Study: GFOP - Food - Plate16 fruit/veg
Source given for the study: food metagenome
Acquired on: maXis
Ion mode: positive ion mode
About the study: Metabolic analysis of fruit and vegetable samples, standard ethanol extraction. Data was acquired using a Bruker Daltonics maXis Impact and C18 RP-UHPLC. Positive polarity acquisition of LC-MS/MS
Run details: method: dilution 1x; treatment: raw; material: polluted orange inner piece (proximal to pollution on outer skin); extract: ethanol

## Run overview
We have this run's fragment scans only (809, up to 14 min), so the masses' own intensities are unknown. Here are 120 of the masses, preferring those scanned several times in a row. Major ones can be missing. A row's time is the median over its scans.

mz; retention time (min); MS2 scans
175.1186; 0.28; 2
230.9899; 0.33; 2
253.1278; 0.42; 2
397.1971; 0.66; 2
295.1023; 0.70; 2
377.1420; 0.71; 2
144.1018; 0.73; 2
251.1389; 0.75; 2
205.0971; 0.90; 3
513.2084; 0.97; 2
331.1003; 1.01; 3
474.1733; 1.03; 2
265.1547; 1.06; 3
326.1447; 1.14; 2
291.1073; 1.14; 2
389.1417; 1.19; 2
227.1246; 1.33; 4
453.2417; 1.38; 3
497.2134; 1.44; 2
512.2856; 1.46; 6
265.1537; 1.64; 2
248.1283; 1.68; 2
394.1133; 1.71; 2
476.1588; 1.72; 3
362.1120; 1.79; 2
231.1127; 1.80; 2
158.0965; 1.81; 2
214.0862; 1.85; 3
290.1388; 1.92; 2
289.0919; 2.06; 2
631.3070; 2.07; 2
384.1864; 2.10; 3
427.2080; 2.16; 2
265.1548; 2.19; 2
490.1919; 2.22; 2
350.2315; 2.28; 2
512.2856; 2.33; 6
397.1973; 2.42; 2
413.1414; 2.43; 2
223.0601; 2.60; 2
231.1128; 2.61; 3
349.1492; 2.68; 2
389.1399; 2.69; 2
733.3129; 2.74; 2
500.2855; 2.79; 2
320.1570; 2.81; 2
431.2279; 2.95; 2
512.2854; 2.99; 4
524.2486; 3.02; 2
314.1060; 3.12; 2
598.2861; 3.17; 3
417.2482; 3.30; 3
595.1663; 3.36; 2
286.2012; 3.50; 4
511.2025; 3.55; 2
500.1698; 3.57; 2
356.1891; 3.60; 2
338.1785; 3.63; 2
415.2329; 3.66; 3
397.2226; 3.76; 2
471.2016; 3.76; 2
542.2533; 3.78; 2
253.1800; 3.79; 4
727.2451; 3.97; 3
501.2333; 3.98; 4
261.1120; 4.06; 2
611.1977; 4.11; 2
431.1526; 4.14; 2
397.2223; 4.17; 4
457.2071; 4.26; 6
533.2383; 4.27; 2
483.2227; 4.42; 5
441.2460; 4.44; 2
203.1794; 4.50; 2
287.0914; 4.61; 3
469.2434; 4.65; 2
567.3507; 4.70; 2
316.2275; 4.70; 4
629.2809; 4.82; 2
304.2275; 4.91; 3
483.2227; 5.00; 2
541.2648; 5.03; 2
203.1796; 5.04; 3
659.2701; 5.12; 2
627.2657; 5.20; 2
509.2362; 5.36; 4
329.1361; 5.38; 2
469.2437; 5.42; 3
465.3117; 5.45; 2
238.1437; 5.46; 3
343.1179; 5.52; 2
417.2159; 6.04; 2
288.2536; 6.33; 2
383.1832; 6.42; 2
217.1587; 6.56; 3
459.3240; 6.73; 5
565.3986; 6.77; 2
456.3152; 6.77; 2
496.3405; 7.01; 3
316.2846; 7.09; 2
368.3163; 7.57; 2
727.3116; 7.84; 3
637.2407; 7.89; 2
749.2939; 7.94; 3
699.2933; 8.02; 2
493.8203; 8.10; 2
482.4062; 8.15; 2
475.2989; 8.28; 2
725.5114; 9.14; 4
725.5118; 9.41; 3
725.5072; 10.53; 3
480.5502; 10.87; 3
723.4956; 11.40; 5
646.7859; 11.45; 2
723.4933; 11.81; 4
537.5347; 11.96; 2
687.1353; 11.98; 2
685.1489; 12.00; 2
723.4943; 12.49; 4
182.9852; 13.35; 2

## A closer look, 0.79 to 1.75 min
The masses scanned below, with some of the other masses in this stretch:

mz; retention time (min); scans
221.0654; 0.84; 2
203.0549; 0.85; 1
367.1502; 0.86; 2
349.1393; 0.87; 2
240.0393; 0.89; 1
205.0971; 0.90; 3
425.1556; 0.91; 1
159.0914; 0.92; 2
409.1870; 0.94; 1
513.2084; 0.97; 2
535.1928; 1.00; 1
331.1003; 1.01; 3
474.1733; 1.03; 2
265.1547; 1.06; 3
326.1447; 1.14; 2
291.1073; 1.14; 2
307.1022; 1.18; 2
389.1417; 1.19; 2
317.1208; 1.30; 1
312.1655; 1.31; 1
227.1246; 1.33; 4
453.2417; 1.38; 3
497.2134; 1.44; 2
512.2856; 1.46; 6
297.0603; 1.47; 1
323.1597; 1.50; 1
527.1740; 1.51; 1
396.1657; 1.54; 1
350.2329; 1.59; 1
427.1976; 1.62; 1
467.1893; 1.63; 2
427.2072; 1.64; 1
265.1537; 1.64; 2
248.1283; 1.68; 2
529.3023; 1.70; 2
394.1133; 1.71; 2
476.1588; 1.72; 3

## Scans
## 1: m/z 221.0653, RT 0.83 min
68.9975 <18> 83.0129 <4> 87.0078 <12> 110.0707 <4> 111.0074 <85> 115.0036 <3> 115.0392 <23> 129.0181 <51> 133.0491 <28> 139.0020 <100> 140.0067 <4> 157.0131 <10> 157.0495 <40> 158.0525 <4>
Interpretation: Ion C8H13O7+, likely [M+H]+ of C8H12O7; structure open. Class: Carboxylic acids and derivatives.
Peak assignments:
- 68.9975 C3HO2+ (C5H12O5 lost)
- 83.0129 C4H3O2+ (C4H10O5 lost)
- 87.0078 C3H3O3+ (C5H10O4 lost)
- 111.0074 C5H3O3+
- 115.0392 C5H7O3+ (C3H6O4 lost)
- 129.0181 C5H5O4+ (C3H8O3 lost)
- 133.0491 C5H9O4+ (C3H4O3 lost)
- 157.0131 C6H5O5+
- 157.0495 C7H9O4+ (CH2O2 + H2O lost)
Possible structures for C8H12O7 [M+H]+ (probability):
- 2-(2-ethoxy-2-oxoethyl)-2-hydroxybutanedioic acid, CCOC(=O)CC(O)(CC(=O)O)C(=O)O, p=0.40
- Citronensauredimethylester, COC(=O)CC(O)(CC(=O)OC)C(=O)O, p=0.04
- 3-ethoxycarbonyl-3-hydroxypentanedioic acid, CCOC(=O)C(O)(CC(=O)O)CC(=O)O, p=0.03
- not listed, p=0.53

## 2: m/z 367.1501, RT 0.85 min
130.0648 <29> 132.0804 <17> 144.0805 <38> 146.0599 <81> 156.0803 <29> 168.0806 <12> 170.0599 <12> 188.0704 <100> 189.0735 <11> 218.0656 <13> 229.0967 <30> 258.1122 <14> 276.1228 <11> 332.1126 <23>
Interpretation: Putatively 1-beta-D-Glucopyranosyl-L-tryptophan (C17H22N2O7, [M+H]+): NC(Cc1cn(C2OC(CO)C(O)C(O)C2O)c2ccccc12)C(=O)O. Compound class: Nucleoside and nucleotide analogues.
Peak assignments:
- 130.0648 C9H8N+ indolylmethyl (quinolinium)
- 132.0804 C9H10N+
- 144.0805 C10H10N+
- 146.0599 C9H8NO+
- 156.0803 C11H10N+
- 168.0806 C12H10N+ (C5H13NO7 lost)
- 170.0599 C11H8NO+ (C6H15NO6 lost)
- 188.0704 C11H10NO2+ (C6H13NO5 lost)
- 218.0656 C8H12NO6+ (C9H11NO lost)
- 229.0967 C13H13N2O2+ (C4H10O5 lost)
- 258.1122 C15H16NO3+ (C2H7NO4 lost)
- 276.1228 C15H18NO4+ (C2H5NO3 lost)
- 332.1126 C17H18NO6+ (H2O + NH3 lost)

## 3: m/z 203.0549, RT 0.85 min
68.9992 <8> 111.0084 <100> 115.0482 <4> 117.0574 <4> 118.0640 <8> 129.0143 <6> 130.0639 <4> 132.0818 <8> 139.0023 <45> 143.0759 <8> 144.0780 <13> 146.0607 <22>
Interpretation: Ion formula C8H11O6+; adduct and structure open. This ion alone may not settle the call.
Peak assignments:
- 111.0084 C5H3O3+ (C3H8O3 lost)

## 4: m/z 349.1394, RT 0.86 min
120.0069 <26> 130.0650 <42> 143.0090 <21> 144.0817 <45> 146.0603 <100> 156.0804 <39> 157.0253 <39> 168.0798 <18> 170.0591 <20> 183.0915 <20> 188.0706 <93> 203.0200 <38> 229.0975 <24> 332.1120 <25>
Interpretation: Comes out with scan 2, and together they fit one molecule, C17H22N2O7, as [M+H]+ there and [M+H-H2O]+ here. The ion is then C17H21N2O6+.
Peak assignments:
- 130.0650 C9H8N+
- 143.0090 C4H3N2O4+
- 146.0603 C9H8NO+
- 156.0804 C11H10N+ (C6H11NO6 lost)
- 168.0798 C12H10N+ (C5H11NO6 lost)
- 170.0591 C11H8NO+ (C6H13NO5 lost)
- 183.0915 C12H11N2+ (C5H10O6 lost)
- 188.0706 C11H10NO2+ (C6H11NO4 lost)
- 229.0975 C13H13N2O2+ (C4H8O4 lost)
- 332.1120 C17H18NO6+ (NH3 lost)

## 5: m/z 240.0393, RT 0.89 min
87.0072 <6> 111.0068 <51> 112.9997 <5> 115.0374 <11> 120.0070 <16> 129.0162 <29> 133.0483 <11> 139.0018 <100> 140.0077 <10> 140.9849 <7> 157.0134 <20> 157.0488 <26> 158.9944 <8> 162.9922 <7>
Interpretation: Low-mass fragments fit 87.0072 C3H3O3+. No confident formula. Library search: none.

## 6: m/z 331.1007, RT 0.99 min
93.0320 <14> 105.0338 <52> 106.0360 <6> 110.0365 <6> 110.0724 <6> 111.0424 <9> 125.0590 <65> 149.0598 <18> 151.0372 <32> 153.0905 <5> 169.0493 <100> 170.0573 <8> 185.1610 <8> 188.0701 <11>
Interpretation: Best ion formula, uncertain: C12H20NaO9+. The call may need more than this one scan.
Peak assignments:
- 93.0320 C4H6NaO+
- 105.0338 C7H5O+
- 111.0424 C4H8NaO2+
- 125.0590 C7H9O2+
- 149.0598 C9H9O2+
- 151.0372 C6H8NaO3+ (C6H12O6 lost)
- 153.0905 C9H13O2+ (C3H7NaO7 lost)
- 169.0493 C8H9O4+

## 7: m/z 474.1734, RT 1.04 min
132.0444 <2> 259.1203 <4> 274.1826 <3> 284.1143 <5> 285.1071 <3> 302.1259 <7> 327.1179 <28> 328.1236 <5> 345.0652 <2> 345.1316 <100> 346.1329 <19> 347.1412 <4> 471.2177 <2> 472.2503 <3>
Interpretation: Likely Folinic acid, Nc1nc(=O)c2c([nH]1)NCC(CNc1ccc(C(=O)NC(CCC(=O)O)C(=O)O)cc1)N2C=O (C20H23N7O7, [M+H]+). Class: Carboxylic acids and derivatives.
Peak assignments:
- 284.1143 C14H14N5O2+ (C6H10N2O5 lost)
- 327.1179 C14H19N2O7+ (C6H5N5 lost)
- 345.1316 C17H19N3O5+•
Possible structures for C20H23N7O7 [M+H]+ (probability):
- Folinic acid, Nc1nc(=O)c2c([nH]1)NCC(CNc1ccc(C(=O)NC(CCC(=O)O)C(=O)O)cc1)N2C=O, p=0.73
- CN1C(=O)c2nc(N)nc(=O)n2CC1CNc1ccc(C(=O)NC(CCC(=O)O)C(=O)O)cc1, p=0.05
- 10-Formyltetrahydrofolate, Nc1nc2c(c(=O)[nH]1)NC(CN(C=O)c1ccc(C(=O)NC(CCC(=O)O)C(=O)O)cc1)CN2, p=0.03
- not listed, p=0.19

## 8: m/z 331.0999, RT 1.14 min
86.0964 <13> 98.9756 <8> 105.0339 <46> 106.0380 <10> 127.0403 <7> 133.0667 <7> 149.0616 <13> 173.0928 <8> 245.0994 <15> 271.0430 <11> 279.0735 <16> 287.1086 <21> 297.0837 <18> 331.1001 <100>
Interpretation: Neutral losses: CO2 to 287.1086, C3H2O3 to 245.0994. Low-mass fragments fit 86.0964 C5H12N+. Possible markers: 86.0964 (leucine or isoleucine immonium). No confident formula. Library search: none.

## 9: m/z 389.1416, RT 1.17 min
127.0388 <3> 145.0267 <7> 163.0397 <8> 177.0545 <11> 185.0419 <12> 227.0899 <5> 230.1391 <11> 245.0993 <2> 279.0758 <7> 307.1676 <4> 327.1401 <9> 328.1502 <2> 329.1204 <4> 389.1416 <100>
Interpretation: Best ion formula, uncertain: C15H26NaO10+. The call may need more than this one scan.
Peak assignments:
- 127.0388 C6H7O3+
- 163.0397 C9H7O3+
- 177.0545 C10H9O3+
- 185.0419 C6H10NaO5+
- 245.0993 C9H18NaO6+ (C6H8O4 lost)
- 327.1401 C14H24NaO7+ (CH2O3 lost)
- 329.1204 C13H22NaO8+ (C2H4O2 lost)
- 389.1416 C15H26NaO10+ precursor
Possible structures for C15H26O10 [M+Na]+ (probability):
- CC(C)OC1OC(COC(=O)CC(C)(O)CC(=O)O)C(O)C(O)C1O, p=0.24
- CC(C)OC1OC(CO)C(OC(=O)CC(C)(O)CC(=O)O)C(O)C1O, p=0.06
- not listed, p=0.70

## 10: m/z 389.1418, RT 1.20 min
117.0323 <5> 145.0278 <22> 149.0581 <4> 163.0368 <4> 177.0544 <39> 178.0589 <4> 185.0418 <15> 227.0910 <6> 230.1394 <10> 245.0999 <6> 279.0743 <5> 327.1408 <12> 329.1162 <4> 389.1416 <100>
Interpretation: Ion C15H26NaO10+, likely [M+Na]+ of C15H26O10; structure open.
Peak assignments:
- 145.0278 C9H5O2+
- 149.0581 C7H10NaO2+
- 163.0368 C7H8NaO3+
- 177.0544 C10H9O3+
- 185.0418 C6H10NaO5+
- 227.0910 C11H15O5+
- 245.0999 C9H18NaO6+ (C6H8O4 lost)
- 327.1408 C14H24NaO7+ (CH2O3 lost)
- 389.1416 C15H26NaO10+ precursor

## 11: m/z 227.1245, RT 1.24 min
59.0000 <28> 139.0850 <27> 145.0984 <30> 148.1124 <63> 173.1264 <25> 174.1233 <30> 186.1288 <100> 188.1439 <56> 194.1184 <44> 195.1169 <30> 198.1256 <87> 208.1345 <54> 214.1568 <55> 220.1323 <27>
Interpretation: Low-mass fragments fit 174.1233 C7H16N3O2+. No confident formula. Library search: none.

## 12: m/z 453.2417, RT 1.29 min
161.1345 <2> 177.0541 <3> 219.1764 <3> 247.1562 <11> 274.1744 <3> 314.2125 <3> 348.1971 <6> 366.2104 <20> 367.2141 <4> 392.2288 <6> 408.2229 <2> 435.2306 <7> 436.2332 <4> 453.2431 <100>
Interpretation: Neutral losses: H2O to 435.2306. Candidate ion formulas, none certain: C23H37N2O5S+, score 0.32. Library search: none.

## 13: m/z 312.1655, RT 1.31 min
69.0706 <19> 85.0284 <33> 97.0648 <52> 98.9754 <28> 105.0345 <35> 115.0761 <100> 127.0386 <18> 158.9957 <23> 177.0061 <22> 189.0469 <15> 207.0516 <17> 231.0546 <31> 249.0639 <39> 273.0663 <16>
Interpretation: Ion C12H26NO8+, likely [M+NH4]+ of C12H22O8; structure open.

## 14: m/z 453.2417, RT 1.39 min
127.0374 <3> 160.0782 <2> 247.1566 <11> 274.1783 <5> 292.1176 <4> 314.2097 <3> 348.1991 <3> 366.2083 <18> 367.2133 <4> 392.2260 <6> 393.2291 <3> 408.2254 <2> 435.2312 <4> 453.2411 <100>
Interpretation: Neutral losses: H2O to 435.2312. Candidate ion formulas, none certain: C25H34N4O2P+, score 0.09. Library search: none.

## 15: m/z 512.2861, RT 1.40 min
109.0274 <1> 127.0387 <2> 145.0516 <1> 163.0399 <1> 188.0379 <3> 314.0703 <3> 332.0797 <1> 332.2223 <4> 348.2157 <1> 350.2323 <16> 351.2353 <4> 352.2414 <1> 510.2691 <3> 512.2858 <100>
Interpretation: Ion C26H42NO9+, likely [M+H]+ of C26H41NO9; structure open.
Peak assignments:
- 109.0274 C6H5O2+
- 127.0387 C6H7O3+
- 332.2223 C20H30NO3+ (C6H12O6 lost)
- 348.2157 C20H30NO4+ (C6H12O5 lost)
- 350.2323 C20H32NO4+ (C6H10O5 lost)
- 512.2858 C26H42NO9+ precursor

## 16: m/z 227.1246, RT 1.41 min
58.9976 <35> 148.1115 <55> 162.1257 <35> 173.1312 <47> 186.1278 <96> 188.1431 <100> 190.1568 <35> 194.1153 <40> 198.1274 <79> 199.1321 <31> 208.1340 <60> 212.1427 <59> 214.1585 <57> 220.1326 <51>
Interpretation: Low-mass fragments fit 148.1115 C10H14N+. No confident formula. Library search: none.

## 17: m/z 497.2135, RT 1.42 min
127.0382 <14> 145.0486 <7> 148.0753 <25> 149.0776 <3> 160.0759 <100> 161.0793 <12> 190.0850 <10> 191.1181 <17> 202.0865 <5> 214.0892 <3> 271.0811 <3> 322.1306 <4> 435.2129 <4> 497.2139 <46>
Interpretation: Ion C23H33N2O10+, likely [M+H]+ of C23H32N2O10; structure open. Class: Saccharolipids.
Peak assignments:
- 127.0382 C6H7O3+
- 145.0486 C6H9O4+
- 148.0753 C9H10NO+
- 160.0759 C10H10NO+
- 191.1181 C11H15N2O+
- 202.0865 C12H12NO2+
- 497.2139 C23H33N2O10+ precursor
Possible structures for C23H32N2O10 [M+H]+ (probability):
- CNCCc1c[nH]c2ccc(OC3OC(COC(=O)CC(C)(O)CC(=O)O)C(O)C(O)C3O)cc12 (in silico), p=0.18
- not listed, p=0.82

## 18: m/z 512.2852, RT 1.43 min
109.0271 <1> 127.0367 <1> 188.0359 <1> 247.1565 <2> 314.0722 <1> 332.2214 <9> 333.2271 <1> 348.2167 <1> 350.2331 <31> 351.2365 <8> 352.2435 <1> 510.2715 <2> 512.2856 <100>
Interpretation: Ion C26H42NO9+, likely [M+H]+ of C26H41NO9; structure open.
Peak assignments:
- 332.2214 C20H30NO3+ (C6H12O6 lost)
- 350.2331 C20H32NO4+ (C6H10O5 lost)
- 512.2856 C26H42NO9+ precursor

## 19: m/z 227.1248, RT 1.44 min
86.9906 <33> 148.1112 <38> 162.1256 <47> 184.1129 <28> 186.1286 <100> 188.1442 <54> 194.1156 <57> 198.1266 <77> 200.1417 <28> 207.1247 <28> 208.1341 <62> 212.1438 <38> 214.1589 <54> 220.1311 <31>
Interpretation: No confident formula. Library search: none.

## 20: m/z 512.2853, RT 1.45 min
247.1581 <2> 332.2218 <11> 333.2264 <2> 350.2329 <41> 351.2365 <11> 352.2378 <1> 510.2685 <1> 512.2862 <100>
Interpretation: Ion C26H42NO9+, likely [M+H]+ of C26H41NO9; structure open.
Peak assignments:
- 332.2218 C20H30NO3+ (C6H12O6 lost)
- 350.2329 C20H32NO4+ (C6H10O5 lost)
- 512.2862 C26H42NO9+ precursor

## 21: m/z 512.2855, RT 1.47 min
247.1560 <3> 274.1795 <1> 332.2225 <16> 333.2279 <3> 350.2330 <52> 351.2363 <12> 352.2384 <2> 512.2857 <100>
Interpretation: Ion C26H42NO9+, likely [M+H]+ of C26H41NO9; structure open.
Peak assignments:
- 332.2225 C20H30NO3+ (C6H12O6 lost)
- 350.2330 C20H32NO4+ (C6H10O5 lost)
- 512.2857 C26H42NO9+ precursor

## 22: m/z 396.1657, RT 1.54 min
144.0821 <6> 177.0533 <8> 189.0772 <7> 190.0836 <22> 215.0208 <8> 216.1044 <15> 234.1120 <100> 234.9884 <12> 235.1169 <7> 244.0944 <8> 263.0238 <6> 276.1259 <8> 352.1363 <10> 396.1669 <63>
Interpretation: Ion C19H26NO8+, likely [M+H]+ of C19H25NO8; structure open. This scan alone may not settle the call.
Peak assignments:
- 234.1120 C13H16NO3+ (C6H10O5 lost)
- 396.1669 C19H26NO8+ precursor

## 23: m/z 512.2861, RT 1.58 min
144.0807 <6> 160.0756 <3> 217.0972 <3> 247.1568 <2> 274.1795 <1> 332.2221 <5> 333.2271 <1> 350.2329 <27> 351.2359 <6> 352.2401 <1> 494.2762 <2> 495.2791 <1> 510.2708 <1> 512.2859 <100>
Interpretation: Ion C26H42NO9+, likely [M+H]+ of C26H41NO9; structure open.
Peak assignments:
- 144.0807 C10H10N+
- 160.0756 C10H10NO+
- 332.2221 C20H30NO3+ (C6H12O6 lost)
- 350.2329 C20H32NO4+ (C6H10O5 lost)
- 494.2762 C26H40NO8+ (H2O lost)
- 512.2859 C26H42NO9+ precursor

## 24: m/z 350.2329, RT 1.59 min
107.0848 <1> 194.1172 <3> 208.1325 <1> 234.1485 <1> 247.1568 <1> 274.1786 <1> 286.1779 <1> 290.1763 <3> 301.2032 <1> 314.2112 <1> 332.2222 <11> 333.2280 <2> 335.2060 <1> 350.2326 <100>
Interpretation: Ion C20H32NO4+, likely [M+H]+ of C20H31NO4; structure open.
Peak assignments:
- 107.0848 C8H11+
- 194.1172 C11H16NO2+ (C9H16O2 lost)
- 208.1325 C12H18NO2+ (C8H14O2 lost)
- 234.1485 C14H20NO2+ (C6H12O2 lost)
- 247.1568 C15H21NO2+•
- 314.2112 C20H28NO2+ (2 H2O lost)
- 332.2222 C20H30NO3+ (H2O lost)
- 350.2326 C20H32NO4+ precursor

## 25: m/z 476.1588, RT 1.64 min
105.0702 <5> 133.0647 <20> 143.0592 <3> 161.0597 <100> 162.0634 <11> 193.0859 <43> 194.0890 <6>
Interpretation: Best ion formula, uncertain: C20H30NO10S+.
Peak assignments:
- 105.0702 C8H9+
- 133.0647 C9H9O+
- 161.0597 C10H9O2+
- 193.0859 C11H13O3+

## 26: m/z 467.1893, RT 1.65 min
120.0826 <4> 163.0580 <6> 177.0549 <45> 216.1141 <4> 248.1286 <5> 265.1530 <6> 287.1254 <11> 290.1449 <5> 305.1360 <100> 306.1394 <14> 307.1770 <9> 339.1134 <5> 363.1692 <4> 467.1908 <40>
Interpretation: Ion C21H32NaO10+, likely [M+Na]+ of C21H32O10; structure open. This scan alone may not settle the call.
Peak assignments:
- 177.0549 C10H9O3+
- 287.1254 C15H20NaO4+ (C6H12O6 lost)
- 305.1360 C15H22NaO5+ (C6H10O5 lost)
- 467.1908 C21H32NaO10+ precursor

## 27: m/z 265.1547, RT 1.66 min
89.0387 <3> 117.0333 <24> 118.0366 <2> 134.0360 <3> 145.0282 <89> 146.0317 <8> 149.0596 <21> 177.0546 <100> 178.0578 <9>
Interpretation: Neutral formula C14H20N2O3 ([M+H]+); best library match Feruloylputrescine, SMILES COc1cc(C=CC(=O)NCCCCN)ccc1O. Class: Phenylpropanoids and polyketides / Cinnamic acids and derivatives.
Peak assignments:
- 89.0387 C7H5+ (C7H16N2O3 lost)
- 117.0333 C8H5O+ (C6H16N2O2 lost)
- 145.0282 C9H5O2+
- 149.0596 C9H9O2+ (*C=Cc1ccc(O)c(OC)c1)
- 177.0546 C10H9O3+ feruloyl acylium

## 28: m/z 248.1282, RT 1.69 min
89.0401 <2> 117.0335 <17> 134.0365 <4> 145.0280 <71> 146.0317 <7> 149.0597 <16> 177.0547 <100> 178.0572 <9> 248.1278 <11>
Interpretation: Ion formula C14H18NO3+; adduct and structure open. Class: Cinnamic acids and derivatives.
Peak assignments:
- 117.0335 C8H5O+ (C6H13NO2 lost)
- 145.0280 C9H5O2+ (C5H13NO lost)
- 149.0597 C9H9O2+ (C5H9NO lost)
- 177.0547 C10H9O3+ (C4H9N lost)
- 248.1278 C14H18NO3+ precursor

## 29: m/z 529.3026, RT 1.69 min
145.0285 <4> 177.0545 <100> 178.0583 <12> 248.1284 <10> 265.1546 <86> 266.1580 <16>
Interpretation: Ion formula C28H41N4O6+; adduct and structure open. Class: Cinnamic acids and derivatives.
Peak assignments:
- 145.0285 C9H5O2+
- 177.0545 C10H9O3+
- 248.1284 C14H18NO3+
- 265.1546 C14H21N2O3+

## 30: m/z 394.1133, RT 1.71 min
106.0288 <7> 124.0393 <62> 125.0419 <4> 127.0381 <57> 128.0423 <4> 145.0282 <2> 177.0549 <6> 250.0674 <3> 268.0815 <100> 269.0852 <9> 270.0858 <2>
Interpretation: Ion C18H20NO9+, likely [M+H]+ of C18H19NO9; structure open.
Peak assignments:
- 106.0288 C6H4NO+
- 124.0393 C6H6NO2+
- 127.0381 C6H7O3+
- 177.0549 C10H9O3+
- 268.0815 C12H14NO6+ (C6H6O3 lost)
Possible structures for C18H19NO9 [M+H]+ (probability):
- Cc1occc(=O)c1OC1OC(COC(=O)c2cccnc2)C(O)C(O)C1O (in silico), p=0.23
- not listed, p=0.77

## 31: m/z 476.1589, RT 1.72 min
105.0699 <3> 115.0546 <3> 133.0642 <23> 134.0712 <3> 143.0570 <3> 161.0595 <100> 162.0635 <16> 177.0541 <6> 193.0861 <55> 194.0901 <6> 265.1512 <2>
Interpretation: Best ion formula, uncertain: C20H30NO10S+.
Peak assignments:
- 133.0642 C9H9O+
- 161.0595 C10H9O2+
- 177.0541 C10H9O3+
- 193.0861 C11H13O3+

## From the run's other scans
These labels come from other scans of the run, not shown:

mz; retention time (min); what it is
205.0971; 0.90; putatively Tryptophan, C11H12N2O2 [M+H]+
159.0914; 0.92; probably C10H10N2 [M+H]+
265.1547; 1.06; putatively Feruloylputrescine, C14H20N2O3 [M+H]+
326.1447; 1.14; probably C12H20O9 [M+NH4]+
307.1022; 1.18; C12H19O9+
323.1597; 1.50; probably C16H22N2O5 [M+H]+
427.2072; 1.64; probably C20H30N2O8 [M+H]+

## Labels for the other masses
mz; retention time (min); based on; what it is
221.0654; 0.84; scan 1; probably C8H12O7 [M+H]+
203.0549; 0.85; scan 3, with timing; probably C8H11O6+, though it may just be [M+2Na-H]+ of the molecule that gives 159.0914 (C10H10N2)
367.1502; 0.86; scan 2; putatively 1-beta-D-Glucopyranosyl-L-tryptophan, C17H22N2O7 [M+H]+
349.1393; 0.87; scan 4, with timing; probably [M+H-H2O]+ of the molecule that gives 367.1502 (putatively 1-beta-D-Glucopyranosyl-L-tryptophan)
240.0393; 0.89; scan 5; unlabelled
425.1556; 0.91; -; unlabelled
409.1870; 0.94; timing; probably [2M+H]+ of the molecule that gives 205.0971 (putatively Tryptophan)
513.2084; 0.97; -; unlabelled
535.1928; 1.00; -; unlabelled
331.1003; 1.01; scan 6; tentatively C12H20NaO9+
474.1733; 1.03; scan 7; likely Folinic acid, C20H23N7O7 [M+H]+
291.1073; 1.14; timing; probably [M+H-H2O]+ of the molecule that gives 326.1447 (C12H20O9)
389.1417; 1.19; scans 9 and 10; probably C15H26O10 [M+Na]+
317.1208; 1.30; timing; probably [M+Na]+ of the molecule that gives 312.1655 (C12H22O8)
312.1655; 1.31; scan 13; probably C12H22O8 [M+NH4]+
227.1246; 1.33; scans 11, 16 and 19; unlabelled
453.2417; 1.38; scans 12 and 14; unlabelled
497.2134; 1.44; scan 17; probably C23H32N2O10 [M+H]+
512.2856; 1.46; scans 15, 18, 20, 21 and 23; probably C26H41NO9 [M+H]+
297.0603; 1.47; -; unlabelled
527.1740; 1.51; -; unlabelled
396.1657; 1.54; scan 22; probably C19H25NO8 [M+H]+
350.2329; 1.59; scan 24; probably C20H31NO4 [M+H]+
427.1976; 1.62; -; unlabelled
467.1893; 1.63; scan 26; probably C21H32O10 [M+Na]+
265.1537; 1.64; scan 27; putatively Feruloylputrescine, C14H20N2O3 [M+H]+
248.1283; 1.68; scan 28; C14H18NO3+
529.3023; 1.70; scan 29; C28H41N4O6+
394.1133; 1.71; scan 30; probably C18H19NO9 [M+H]+
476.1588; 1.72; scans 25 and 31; tentatively C20H30NO10S+

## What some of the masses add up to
- At 0.86 min, 2 masses probably come from one molecule, putatively 1-beta-D-Glucopyranosyl-L-tryptophan (C17H22N2O7): 367.1502 [M+H]+ and 349.1393 [M+H-H2O]+.
- At 0.90 min, 2 masses probably come from one molecule, putatively Tryptophan (C11H12N2O2): 205.0971 [M+H]+ and 409.1870 [2M+H]+.
- At 1.14 min, 2 masses probably come from one molecule, C12H20O9: 326.1447 [M+NH4]+ and 291.1073 [M+H-H2O]+.
- At 1.31 min, 2 masses probably come from one molecule, C12H22O8: 312.1655 [M+NH4]+ and 317.1208 [M+Na]+.